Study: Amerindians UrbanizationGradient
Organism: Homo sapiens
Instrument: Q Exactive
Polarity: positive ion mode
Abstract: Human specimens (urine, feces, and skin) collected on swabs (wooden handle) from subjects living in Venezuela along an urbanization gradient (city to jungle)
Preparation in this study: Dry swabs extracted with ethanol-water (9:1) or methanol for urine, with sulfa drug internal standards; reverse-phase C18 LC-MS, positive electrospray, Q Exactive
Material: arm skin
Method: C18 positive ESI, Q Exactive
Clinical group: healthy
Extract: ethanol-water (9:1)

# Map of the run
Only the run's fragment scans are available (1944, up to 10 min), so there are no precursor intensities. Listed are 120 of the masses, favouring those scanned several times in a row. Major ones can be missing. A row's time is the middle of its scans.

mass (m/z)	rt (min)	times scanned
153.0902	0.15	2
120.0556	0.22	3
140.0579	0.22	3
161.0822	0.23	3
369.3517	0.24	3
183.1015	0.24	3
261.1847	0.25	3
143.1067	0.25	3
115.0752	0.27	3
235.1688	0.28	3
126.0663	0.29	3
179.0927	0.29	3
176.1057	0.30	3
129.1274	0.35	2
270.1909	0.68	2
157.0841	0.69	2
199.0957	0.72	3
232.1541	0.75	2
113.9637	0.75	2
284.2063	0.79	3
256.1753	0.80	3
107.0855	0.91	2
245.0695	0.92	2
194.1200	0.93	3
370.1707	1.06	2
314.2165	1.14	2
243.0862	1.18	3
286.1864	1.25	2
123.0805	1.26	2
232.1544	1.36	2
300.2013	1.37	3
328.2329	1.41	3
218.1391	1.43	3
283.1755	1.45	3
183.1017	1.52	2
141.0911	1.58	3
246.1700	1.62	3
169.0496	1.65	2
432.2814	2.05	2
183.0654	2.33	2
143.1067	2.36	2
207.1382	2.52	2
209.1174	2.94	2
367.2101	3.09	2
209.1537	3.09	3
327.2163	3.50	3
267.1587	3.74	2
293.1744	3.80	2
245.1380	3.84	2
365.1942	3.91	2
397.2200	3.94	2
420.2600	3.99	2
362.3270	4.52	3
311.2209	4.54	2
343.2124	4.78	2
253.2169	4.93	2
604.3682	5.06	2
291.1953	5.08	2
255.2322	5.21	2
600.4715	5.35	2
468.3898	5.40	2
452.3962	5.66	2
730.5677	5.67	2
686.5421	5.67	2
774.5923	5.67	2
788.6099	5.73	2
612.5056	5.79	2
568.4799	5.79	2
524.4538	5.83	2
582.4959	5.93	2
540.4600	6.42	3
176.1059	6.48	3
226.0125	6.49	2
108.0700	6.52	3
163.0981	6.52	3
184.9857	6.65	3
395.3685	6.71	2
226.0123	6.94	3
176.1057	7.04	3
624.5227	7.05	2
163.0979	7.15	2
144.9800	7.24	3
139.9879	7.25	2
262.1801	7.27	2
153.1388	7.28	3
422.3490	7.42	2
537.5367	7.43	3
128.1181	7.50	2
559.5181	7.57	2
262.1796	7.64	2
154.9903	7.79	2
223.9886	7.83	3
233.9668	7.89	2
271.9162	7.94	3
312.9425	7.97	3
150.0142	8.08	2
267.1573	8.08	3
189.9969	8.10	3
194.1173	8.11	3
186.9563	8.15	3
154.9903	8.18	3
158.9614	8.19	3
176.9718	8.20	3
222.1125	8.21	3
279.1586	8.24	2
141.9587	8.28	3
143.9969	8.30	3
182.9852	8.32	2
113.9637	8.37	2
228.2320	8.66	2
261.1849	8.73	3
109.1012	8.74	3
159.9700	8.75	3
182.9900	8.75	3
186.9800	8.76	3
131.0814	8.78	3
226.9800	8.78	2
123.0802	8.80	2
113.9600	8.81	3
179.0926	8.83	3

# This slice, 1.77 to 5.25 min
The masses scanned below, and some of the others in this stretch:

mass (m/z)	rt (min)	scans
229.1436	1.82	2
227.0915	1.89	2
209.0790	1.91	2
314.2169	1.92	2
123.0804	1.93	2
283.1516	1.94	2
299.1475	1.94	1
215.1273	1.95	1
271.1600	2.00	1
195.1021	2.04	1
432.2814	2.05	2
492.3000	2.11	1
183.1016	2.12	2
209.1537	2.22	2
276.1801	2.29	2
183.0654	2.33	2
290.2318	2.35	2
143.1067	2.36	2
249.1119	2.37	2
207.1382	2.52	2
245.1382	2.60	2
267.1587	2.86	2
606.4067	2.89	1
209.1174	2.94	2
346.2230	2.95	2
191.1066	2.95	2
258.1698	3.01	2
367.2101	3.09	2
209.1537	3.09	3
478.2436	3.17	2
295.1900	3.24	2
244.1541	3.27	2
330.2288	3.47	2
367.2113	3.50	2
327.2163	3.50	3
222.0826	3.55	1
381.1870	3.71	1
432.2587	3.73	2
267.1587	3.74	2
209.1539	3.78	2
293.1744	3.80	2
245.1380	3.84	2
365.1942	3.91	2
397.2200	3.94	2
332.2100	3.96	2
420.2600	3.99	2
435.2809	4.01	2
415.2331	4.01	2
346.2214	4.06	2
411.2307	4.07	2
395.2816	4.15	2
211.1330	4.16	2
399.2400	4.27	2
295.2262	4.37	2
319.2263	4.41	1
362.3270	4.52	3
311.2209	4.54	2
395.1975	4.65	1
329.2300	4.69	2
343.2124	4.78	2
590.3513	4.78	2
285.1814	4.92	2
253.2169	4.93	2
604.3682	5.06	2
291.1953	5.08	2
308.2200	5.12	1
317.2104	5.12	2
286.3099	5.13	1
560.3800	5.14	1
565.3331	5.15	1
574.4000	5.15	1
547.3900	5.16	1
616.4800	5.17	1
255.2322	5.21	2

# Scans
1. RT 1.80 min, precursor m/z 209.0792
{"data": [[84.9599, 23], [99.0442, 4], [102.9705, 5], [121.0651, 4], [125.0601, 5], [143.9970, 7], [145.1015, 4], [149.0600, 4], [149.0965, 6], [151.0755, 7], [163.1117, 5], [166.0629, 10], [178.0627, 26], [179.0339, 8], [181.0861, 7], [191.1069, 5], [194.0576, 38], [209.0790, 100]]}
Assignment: Fragments with one fitting formula: 149.0965 C10H13O+, 125.0601 C7H9O2+, 121.0651 C8H9O+, 99.0442 C5H7O2+.

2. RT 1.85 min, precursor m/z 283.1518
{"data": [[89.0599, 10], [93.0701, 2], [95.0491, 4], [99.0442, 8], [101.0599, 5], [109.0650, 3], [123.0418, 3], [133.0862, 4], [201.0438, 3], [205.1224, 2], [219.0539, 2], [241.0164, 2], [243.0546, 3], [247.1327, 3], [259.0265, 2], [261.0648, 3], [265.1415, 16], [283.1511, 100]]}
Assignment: Best ion formula, uncertain: C13H24NaO5+. This scan alone may not settle the call. Estimated probability 0.84.
Fragment ions: 89.0599: C4H9O2+; 93.0701: C7H9+; 95.0491: C6H7O+; 99.0442: C5H7O2+; 101.0599: C5H9O2+; 109.0650: C7H9O+; 123.0418: C5H8NaO2+; 133.0862: C6H13O3+; 205.1224: C13H17O2+; 265.1415: C13H22NaO4+; 283.1511: C13H24NaO5+ precursor

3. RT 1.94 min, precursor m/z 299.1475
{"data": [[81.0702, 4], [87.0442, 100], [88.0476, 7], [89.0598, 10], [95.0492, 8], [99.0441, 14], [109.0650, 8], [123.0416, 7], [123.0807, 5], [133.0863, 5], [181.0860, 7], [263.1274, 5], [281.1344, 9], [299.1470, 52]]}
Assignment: Best ion formula, uncertain: C13H24NaO6+. This scan alone may not settle the call. Estimated probability 0.63.
Fragment ions: 81.0702: C6H9+; 87.0442: C4H7O2+; 89.0598: C4H9O2+; 95.0492: C6H7O+; 99.0441: C5H7O2+; 109.0650: C7H9O+; 123.0416: C5H8NaO2+; 123.0807: C8H11O+; 133.0863: C6H13O3+; 181.0860: C10H13O3+; 299.1470: C13H24NaO6+ precursor

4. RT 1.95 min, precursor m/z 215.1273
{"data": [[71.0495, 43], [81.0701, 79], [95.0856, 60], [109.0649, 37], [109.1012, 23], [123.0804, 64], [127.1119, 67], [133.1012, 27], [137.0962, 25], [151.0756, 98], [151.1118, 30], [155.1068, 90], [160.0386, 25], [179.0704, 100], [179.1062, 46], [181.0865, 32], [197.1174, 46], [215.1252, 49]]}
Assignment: C11H19O4+; most likely C11H18O4 as [M+H]+. No structure assigned. Estimated probability 0.96.
Fragment ions: 71.0495: C4H7O+; 81.0701: C6H9+; 95.0856: C7H11+; 109.0649: C7H9O+; 109.1012: C8H13+; 123.0804: C8H11O+; 127.1119: C8H15O+; 133.1012: C10H13+; 137.0962: C9H13O+; 151.0756: C9H11O2+; 151.1118: C10H15O+; 155.1068: C9H15O2+; 179.1062: C11H15O2+; 181.0865: C10H13O3+; 197.1174: C11H17O3+

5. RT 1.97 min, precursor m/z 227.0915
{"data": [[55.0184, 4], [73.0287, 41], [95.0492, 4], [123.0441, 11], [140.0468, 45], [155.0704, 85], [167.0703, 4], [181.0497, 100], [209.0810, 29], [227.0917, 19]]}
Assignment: Likely COc1cc(C(=O)CCO)cc(OC)c1O (C11H14O5, [M+H]+). Estimated probability 0.73. Class: Organooxygen compounds.
Fragment ions: 55.0184: C3H3O+; 73.0287: C3H5O2+; 95.0492: C6H7O+; 123.0441: C7H7O2+; 140.0468: C7H8O3+•; 155.0704: C8H11O3+; 167.0703: C9H11O3+; 181.0497: C9H9O4+; 209.0810: C11H13O4+; 227.0917: C11H15O5+ precursor
Chance of each structure for C11H14O5 [M+H]+: COc1cc(C(=O)CCO)cc(OC)c1O (0.73); other (0.27)

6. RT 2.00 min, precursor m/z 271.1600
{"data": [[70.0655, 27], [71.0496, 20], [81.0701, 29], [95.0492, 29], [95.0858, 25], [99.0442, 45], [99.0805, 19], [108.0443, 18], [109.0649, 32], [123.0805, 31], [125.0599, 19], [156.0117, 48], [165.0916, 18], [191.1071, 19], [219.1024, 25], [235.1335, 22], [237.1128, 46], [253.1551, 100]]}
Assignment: Fragments with one fitting formula: 108.0443 C6H6NO+, 71.0496 C4H7O+, 70.0655 C4H8N+.

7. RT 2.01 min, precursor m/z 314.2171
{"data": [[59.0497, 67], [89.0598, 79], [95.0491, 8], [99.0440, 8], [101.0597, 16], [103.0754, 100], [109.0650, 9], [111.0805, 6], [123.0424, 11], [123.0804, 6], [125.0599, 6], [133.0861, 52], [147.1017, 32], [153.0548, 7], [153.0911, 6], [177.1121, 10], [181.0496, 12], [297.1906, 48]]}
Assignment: Likely hexaethylene glycol monomethyl ether, COCCOCCOCCOCCOCCOCCO (C13H28O7, [M+NH4]+). Estimated probability 0.76. Class: Organooxygen compounds.
Fragment ions: 59.0497: C3H7O+; 89.0598: C4H9O2+; 95.0491: C6H7O+; 99.0440: C5H7O2+; 101.0597: C5H9O2+; 103.0754: C5H11O2+; 109.0650: C7H9O+; 111.0805: C7H11O+; 123.0804: C8H11O+; 125.0599: C7H9O2+; 133.0861: C6H13O3+; 147.1017: C7H15O3+; 153.0548: C8H9O3+; 153.0911: C9H13O2+; 297.1906: C13H29O7+
Chance of each structure for C13H28O7 [M+NH4]+: hexaethylene glycol monomethyl ether, COCCOCCOCCOCCOCCOCCO (0.76); other (0.24)

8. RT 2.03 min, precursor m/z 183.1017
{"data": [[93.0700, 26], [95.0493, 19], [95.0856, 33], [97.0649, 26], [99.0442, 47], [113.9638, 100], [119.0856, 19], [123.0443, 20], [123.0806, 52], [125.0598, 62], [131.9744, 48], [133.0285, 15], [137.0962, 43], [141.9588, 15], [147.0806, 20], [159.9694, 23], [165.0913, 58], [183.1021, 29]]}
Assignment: C10H15O3+; most likely C10H14O3 as [M+H]+. No structure assigned. Estimated probability 0.83.
Fragment ions: 93.0700: C7H9+; 95.0493: C6H7O+; 95.0856: C7H11+; 97.0649: C6H9O+; 99.0442: C5H7O2+; 119.0856: C9H11+; 123.0443: C7H7O2+; 123.0806: C8H11O+; 125.0598: C7H9O2+; 137.0962: C9H13O+; 147.0806: C10H11O+; 165.0913: C10H13O2+; 183.1021: C10H15O3+ precursor

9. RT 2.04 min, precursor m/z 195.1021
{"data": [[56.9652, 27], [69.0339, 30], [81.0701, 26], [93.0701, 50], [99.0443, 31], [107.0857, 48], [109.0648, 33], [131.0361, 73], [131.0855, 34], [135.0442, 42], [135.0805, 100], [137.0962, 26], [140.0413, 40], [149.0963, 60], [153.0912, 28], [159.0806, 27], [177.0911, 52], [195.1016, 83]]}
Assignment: C11H15O3+; most likely C11H14O3 as [M+H]+. No structure assigned. Estimated probability 0.88.
Fragment ions: 69.0339: C4H5O+; 81.0701: C6H9+; 93.0701: C7H9+; 99.0443: C5H7O2+; 107.0857: C8H11+; 109.0648: C7H9O+; 131.0855: C10H11+; 135.0442: C8H7O2+; 135.0805: C9H11O+; 137.0962: C9H13O+; 149.0963: C10H13O+; 153.0912: C9H13O2+; 159.0806: C11H11O+; 177.0911: C11H13O2+; 195.1016: C11H15O3+ precursor

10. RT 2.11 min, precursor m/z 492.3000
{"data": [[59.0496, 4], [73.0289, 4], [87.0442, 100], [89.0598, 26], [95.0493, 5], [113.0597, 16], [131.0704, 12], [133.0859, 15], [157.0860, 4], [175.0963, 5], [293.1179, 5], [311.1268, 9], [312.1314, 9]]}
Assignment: [M+NH4]+ of C20H42O12; a weak lead is OCCOCCOCCOCCOCCOOCCOCCOCCOCCOCCO or something close to it. Estimated probability 0.52. Class: Organooxygen compounds.
Fragment ions: 59.0496: C3H7O+; 73.0289: C3H5O2+; 87.0442: C4H7O2+; 89.0598: C4H9O2+; 95.0493: C6H7O+; 113.0597: C6H9O2+; 131.0704: C6H11O3+; 133.0859: C6H13O3+; 157.0860: C8H13O3+; 175.0963: C8H15O4+
Chance of each structure for C20H42O12 [M+NH4]+: OCCOCCOCCOCCOCCOOCCOCCOCCOCCOCCO (0.19); other (0.81)

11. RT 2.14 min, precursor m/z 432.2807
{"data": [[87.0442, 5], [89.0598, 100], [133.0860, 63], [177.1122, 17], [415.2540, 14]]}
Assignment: Likely Nonaethylene glycol, OCCOCCOCCOCCOCCOCCOCCOCCOCCO (C18H38O10, [M+NH4]+). Estimated probability 0.88. Class: Organooxygen compounds.
Fragment ions: 87.0442: C4H7O2+; 89.0598: C4H9O2+; 133.0860: C6H13O3+; 177.1122: C8H17O4+; 415.2540: C18H39O10+
Chance of each structure for C18H38O10 [M+NH4]+: Nonaethylene glycol, OCCOCCOCCOCCOCCOCCOCCOCCOCCO (0.88); other (0.12)

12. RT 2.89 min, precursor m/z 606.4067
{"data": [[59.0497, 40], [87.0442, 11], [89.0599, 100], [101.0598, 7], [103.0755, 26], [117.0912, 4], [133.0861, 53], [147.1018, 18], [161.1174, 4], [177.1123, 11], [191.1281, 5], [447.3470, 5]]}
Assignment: C27H60NO13+; most likely C27H56O13 as [M+NH4]+. No structure assigned. Estimated probability 0.83. Class: Organooxygen compounds.
Fragment ions: 59.0497: C3H7O+; 87.0442: C4H7O2+; 89.0599: C4H9O2+; 101.0598: C5H9O2+; 103.0755: C5H11O2+; 117.0912: C6H13O2+; 133.0861: C6H13O3+; 147.1018: C7H15O3+; 161.1174: C8H17O3+; 177.1123: C8H17O4+; 191.1281: C9H19O4+
Chance of each structure for C27H56O13 [M+NH4]+: CCOCCOCCOCCOCCOCCOCCOCCOCCOCCOCCOCCOCCOC (0.07); CCCOCCOCCOCCOCCOCCOCCOCCOCCOCCOCCOCCOCCO (0.05); other (0.88)

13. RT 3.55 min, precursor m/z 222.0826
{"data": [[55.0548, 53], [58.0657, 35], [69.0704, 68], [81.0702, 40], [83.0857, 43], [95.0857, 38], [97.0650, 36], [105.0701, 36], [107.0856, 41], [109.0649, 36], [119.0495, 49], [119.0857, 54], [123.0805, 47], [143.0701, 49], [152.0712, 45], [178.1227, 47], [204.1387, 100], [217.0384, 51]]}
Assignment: No annotation.

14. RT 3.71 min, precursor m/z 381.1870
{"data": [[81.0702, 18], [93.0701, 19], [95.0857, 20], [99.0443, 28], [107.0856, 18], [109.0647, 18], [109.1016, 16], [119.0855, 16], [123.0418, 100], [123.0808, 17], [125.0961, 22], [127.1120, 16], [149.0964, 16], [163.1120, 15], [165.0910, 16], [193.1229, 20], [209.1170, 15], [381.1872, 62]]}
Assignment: Tentative formulas, best first: C18H30NaO7+, score 0.10. Fragments with one fitting formula: 163.1120 C11H15O+, 149.0964 C10H13O+, 127.1120 C8H15O+, 125.0961 C8H13O+, 123.0808 C8H11O+, 119.0855 C9H11+, 109.1016 C8H13+, 109.0647 C7H9O+, 107.0856 C8H11+, 99.0443 C5H7O2+, 95.0857 C7H11+, 93.0701 C7H9+, 81.0702 C6H9+.

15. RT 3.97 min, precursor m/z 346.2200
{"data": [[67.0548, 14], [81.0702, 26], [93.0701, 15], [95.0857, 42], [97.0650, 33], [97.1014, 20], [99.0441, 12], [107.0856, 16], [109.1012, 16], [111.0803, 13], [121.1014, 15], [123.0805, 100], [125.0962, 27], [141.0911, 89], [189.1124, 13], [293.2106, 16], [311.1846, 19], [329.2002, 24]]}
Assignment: Fragments with one fitting formula: 141.0911 C8H13O2+, 125.0962 C8H13O+, 123.0805 C8H11O+, 121.1014 C9H13+, 111.0803 C7H11O+, 109.1012 C8H13+, 107.0856 C8H11+, 99.0441 C5H7O2+, 97.1014 C7H13+, 97.0650 C6H9O+, 95.0857 C7H11+, 93.0701 C7H9+, 81.0702 C6H9+, 67.0548 C5H7+.

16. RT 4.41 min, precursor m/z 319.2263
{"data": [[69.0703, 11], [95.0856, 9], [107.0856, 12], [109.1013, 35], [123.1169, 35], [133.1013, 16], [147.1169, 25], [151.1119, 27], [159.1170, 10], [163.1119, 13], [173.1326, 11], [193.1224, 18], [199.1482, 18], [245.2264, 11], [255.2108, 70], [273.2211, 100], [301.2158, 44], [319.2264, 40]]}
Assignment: Composition C20H31O3+; not identified further. Estimated probability 1.00. Class: Prenol lipids.
Fragment ions: 69.0703: C5H9+; 95.0856: C7H11+; 107.0856: C8H11+; 109.1013: C8H13+; 123.1169: C9H15+; 133.1013: C10H13+; 147.1169: C11H15+; 151.1119: C10H15O+; 159.1170: C12H15+; 163.1119: C11H15O+; 173.1326: C13H17+; 193.1224: C12H17O2+; 199.1482: C15H19+; 245.2264: C18H29+; 255.2108: C19H27+; 273.2211: C19H29O+; 301.2158: C20H29O2+; 319.2264: C20H31O3+ precursor

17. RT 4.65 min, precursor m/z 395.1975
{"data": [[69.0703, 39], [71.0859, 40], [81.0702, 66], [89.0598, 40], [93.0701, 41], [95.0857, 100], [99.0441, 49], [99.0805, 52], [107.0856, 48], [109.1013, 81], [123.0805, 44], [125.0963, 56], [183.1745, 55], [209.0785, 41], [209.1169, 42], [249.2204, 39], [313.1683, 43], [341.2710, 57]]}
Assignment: Fragments with one fitting formula: 125.0963 C8H13O+, 123.0805 C8H11O+, 109.1013 C8H13+, 107.0856 C8H11+, 99.0805 C6H11O+, 99.0441 C5H7O2+, 95.0857 C7H11+, 93.0701 C7H9+, 89.0598 C4H9O2+, 81.0702 C6H9+, 71.0859 C5H11+, 69.0703 C5H9+.

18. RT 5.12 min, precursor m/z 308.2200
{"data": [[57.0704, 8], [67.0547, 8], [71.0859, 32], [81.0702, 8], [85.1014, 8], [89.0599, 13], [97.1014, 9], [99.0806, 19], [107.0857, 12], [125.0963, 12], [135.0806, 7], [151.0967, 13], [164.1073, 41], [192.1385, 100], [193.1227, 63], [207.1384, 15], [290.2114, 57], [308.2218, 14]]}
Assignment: Composition C16H31NNaO3+; not identified further. Another ion of the same compound would help confirm this.

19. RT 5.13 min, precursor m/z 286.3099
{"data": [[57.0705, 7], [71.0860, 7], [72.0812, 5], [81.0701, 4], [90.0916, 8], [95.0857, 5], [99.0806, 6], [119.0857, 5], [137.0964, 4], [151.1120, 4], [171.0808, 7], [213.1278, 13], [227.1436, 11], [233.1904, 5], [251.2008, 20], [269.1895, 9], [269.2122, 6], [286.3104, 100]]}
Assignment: Fragments with one fitting formula: 90.0916 C4H12NO+, 81.0701 C6H9+, 72.0812 C4H10N+, 71.0860 C5H11+, 57.0705 C4H9+.

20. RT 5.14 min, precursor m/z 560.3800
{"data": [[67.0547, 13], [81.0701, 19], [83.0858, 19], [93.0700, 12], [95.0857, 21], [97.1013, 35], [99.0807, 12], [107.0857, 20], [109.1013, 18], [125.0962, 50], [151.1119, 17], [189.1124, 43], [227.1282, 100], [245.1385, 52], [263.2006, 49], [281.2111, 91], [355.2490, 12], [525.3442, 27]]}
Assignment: Tentative formulas, best first: C29H54NO9+, score 0.79. Assuming C29H54NO9+: assigned ions: 525.3442 C29H49O8+, 355.2490 C20H35O5+, 281.2111 C17H29O3+, 263.2006 C17H27O2+, 245.1385 C12H21O5+, 227.1282 C12H19O4+, 189.1124 C9H17O4+, 151.1119 C10H15O+, 125.0962 C8H13O+, 109.1013 C8H13+, 107.0857 C8H11+, 99.0807 C6H11O+, 97.1013 C7H13+, 95.0857 C7H11+, 93.0700 C7H9+, 83.0858 C6H11+, 81.0701 C6H9+, 67.0547 C5H7+. Neutral losses: H2O + NH3 to 525.3442.

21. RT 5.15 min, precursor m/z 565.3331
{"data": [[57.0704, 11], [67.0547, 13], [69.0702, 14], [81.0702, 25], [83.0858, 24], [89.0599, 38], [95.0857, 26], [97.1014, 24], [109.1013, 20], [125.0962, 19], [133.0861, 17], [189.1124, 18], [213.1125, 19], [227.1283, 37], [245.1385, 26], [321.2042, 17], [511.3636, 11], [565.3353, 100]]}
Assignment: Tentative formulas, best first: C26H49N2O11+, score 0.35. Fragments with one fitting formula: 133.0861 C6H13O3+, 125.0962 C8H13O+, 109.1013 C8H13+, 97.1014 C7H13+, 95.0857 C7H11+, 89.0599 C4H9O2+, 83.0858 C6H11+, 81.0702 C6H9+, 69.0702 C5H9+, 67.0547 C5H7+, 57.0704 C4H9+.

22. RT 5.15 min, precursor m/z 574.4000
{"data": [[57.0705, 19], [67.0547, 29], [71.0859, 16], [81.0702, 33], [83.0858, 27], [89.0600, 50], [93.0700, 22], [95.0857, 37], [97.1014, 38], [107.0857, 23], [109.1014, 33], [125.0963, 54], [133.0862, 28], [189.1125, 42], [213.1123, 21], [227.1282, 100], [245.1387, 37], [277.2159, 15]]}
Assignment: Fragments with one fitting formula: 133.0862 C6H13O3+, 125.0963 C8H13O+, 109.1014 C8H13+, 107.0857 C8H11+, 97.1014 C7H13+, 95.0857 C7H11+, 93.0700 C7H9+, 89.0600 C4H9O2+, 83.0858 C6H11+, 81.0702 C6H9+, 71.0859 C5H11+, 67.0547 C5H7+, 57.0705 C4H9+.

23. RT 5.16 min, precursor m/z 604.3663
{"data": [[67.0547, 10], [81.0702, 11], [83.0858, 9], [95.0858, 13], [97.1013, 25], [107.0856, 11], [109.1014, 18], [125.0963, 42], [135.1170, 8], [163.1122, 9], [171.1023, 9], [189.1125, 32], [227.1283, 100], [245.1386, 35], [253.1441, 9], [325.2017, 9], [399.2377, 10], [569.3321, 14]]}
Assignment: Best ion formula, uncertain: C30H54NO11+.
Fragment ions: 67.0547: C5H7+; 81.0702: C6H9+; 83.0858: C6H11+; 95.0858: C7H11+; 97.1013: C7H13+; 107.0856: C8H11+; 109.1014: C8H13+; 125.0963: C8H13O+; 135.1170: C10H15+; 163.1122: C11H15O+; 171.1023: C9H15O3+; 189.1125: C9H17O4+; 227.1283: C12H19O4+; 245.1386: C12H21O5+; 253.1441: C14H21O4+; 325.2017: C18H29O5+; 399.2377: C21H35O7+; 569.3321: C30H49O10+

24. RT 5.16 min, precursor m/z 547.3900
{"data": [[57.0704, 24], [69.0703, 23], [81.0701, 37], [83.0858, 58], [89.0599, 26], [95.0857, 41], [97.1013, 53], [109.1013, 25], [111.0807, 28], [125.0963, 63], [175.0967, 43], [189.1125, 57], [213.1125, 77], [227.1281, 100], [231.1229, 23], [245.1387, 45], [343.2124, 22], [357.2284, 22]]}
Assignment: Fragments with one fitting formula: 125.0963 C8H13O+, 111.0807 C7H11O+, 109.1013 C8H13+, 97.1013 C7H13+, 95.0857 C7H11+, 89.0599 C4H9O2+, 83.0858 C6H11+, 81.0701 C6H9+, 69.0703 C5H9+, 57.0704 C4H9+.

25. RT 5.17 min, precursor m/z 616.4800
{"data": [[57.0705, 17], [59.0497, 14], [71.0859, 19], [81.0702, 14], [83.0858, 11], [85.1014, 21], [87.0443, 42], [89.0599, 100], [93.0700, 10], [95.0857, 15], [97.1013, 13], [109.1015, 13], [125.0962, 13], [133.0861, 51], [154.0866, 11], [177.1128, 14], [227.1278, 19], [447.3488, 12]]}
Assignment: Tentative formulas, best first: C34H66NO8+, score 0.35. Fragments with one fitting formula: 154.0866 C8H12NO2+, 133.0861 C6H13O3+, 125.0962 C8H13O+, 109.1015 C8H13+, 97.1013 C7H13+, 95.0857 C7H11+, 93.0700 C7H9+, 89.0599 C4H9O2+, 87.0443 C4H7O2+, 85.1014 C6H13+, 83.0858 C6H11+, 81.0702 C6H9+, 71.0859 C5H11+, 59.0497 C3H7O+, 57.0705 C4H9+.

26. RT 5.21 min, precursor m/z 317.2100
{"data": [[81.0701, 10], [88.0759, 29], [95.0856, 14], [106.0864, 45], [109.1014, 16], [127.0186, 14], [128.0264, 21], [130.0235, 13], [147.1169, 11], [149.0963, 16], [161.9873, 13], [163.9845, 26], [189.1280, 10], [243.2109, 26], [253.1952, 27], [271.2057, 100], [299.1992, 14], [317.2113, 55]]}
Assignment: C20H29O3+; most likely C20H28O3 as [M+H]+. No structure assigned. Estimated probability 0.89.
Fragment ions: 81.0701: C6H9+; 95.0856: C7H11+; 109.1014: C8H13+; 147.1169: C11H15+; 149.0963: C10H13O+; 189.1280: C13H17O+; 243.2109: C18H27+; 253.1952: C19H25+; 271.2057: C19H27O+; 317.2113: C20H29O3+ precursor

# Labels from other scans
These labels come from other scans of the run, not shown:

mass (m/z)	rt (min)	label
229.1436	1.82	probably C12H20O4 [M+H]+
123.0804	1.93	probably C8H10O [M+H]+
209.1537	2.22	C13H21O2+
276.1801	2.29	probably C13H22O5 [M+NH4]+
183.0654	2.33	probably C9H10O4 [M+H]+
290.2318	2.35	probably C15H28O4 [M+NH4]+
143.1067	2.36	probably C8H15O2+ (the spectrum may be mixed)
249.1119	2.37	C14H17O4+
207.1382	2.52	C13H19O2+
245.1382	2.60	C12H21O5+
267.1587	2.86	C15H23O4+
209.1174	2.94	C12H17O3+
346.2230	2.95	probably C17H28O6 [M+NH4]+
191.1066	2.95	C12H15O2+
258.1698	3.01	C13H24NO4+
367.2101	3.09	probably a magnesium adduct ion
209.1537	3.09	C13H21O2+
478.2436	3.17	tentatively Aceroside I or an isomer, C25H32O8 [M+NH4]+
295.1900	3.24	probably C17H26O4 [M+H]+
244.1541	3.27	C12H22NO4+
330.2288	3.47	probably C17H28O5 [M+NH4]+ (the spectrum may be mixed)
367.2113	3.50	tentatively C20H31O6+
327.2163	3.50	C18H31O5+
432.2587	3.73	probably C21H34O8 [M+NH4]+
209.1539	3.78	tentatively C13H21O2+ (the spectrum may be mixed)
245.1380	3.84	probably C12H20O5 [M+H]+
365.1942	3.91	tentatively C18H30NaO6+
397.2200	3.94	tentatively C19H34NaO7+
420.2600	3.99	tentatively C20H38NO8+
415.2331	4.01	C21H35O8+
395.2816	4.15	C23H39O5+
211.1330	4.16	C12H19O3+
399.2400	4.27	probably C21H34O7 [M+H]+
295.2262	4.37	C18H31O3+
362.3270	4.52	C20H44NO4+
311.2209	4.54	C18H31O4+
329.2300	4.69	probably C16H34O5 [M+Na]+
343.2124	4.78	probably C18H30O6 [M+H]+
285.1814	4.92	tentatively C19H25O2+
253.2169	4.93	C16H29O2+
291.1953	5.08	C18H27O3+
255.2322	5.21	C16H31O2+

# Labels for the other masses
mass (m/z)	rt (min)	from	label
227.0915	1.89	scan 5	likely COc1cc(C(=O)CCO)cc(OC)c1O, C11H14O5 [M+H]+
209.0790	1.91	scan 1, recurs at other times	unknown (perhaps background, or a peak's tail)
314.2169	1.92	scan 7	likely hexaethylene glycol monomethyl ether, C13H28O7 [M+NH4]+, usually a lab contaminant
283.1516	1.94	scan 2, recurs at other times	tentatively C13H24NaO5+ (perhaps background, or a peak's tail)
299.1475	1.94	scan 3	tentatively C13H24NaO6+
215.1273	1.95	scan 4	probably C11H18O4 [M+H]+
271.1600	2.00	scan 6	unknown
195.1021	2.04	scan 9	probably C11H14O3 [M+H]+
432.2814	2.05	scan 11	likely Nonaethylene glycol, C18H38O10 [M+NH4]+, usually a lab contaminant
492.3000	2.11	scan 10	tentatively OCCOCCOCCOCCOCCOOCCOCCOCCOCCOCCO or an isomer, C20H42O12 [M+NH4]+, usually a lab contaminant
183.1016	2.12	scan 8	probably C10H14O3 [M+H]+
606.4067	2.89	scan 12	probably C27H56O13 [M+NH4]+, in a PEG-type series, so probably a contaminant
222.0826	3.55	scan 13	unknown
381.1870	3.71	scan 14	unknown
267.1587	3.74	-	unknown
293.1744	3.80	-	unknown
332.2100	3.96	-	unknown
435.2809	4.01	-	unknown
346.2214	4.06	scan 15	unknown
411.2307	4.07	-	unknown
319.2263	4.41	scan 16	C20H31O3+
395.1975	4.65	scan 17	unknown
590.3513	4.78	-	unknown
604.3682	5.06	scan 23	tentatively C30H54NO11+
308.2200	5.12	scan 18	probably C16H31NNaO3+
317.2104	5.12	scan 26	probably C20H28O3 [M+H]+
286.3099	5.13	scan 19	unknown
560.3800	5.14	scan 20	unknown
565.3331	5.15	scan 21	unknown
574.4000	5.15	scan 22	unknown
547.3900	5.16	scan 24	unknown
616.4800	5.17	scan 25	unknown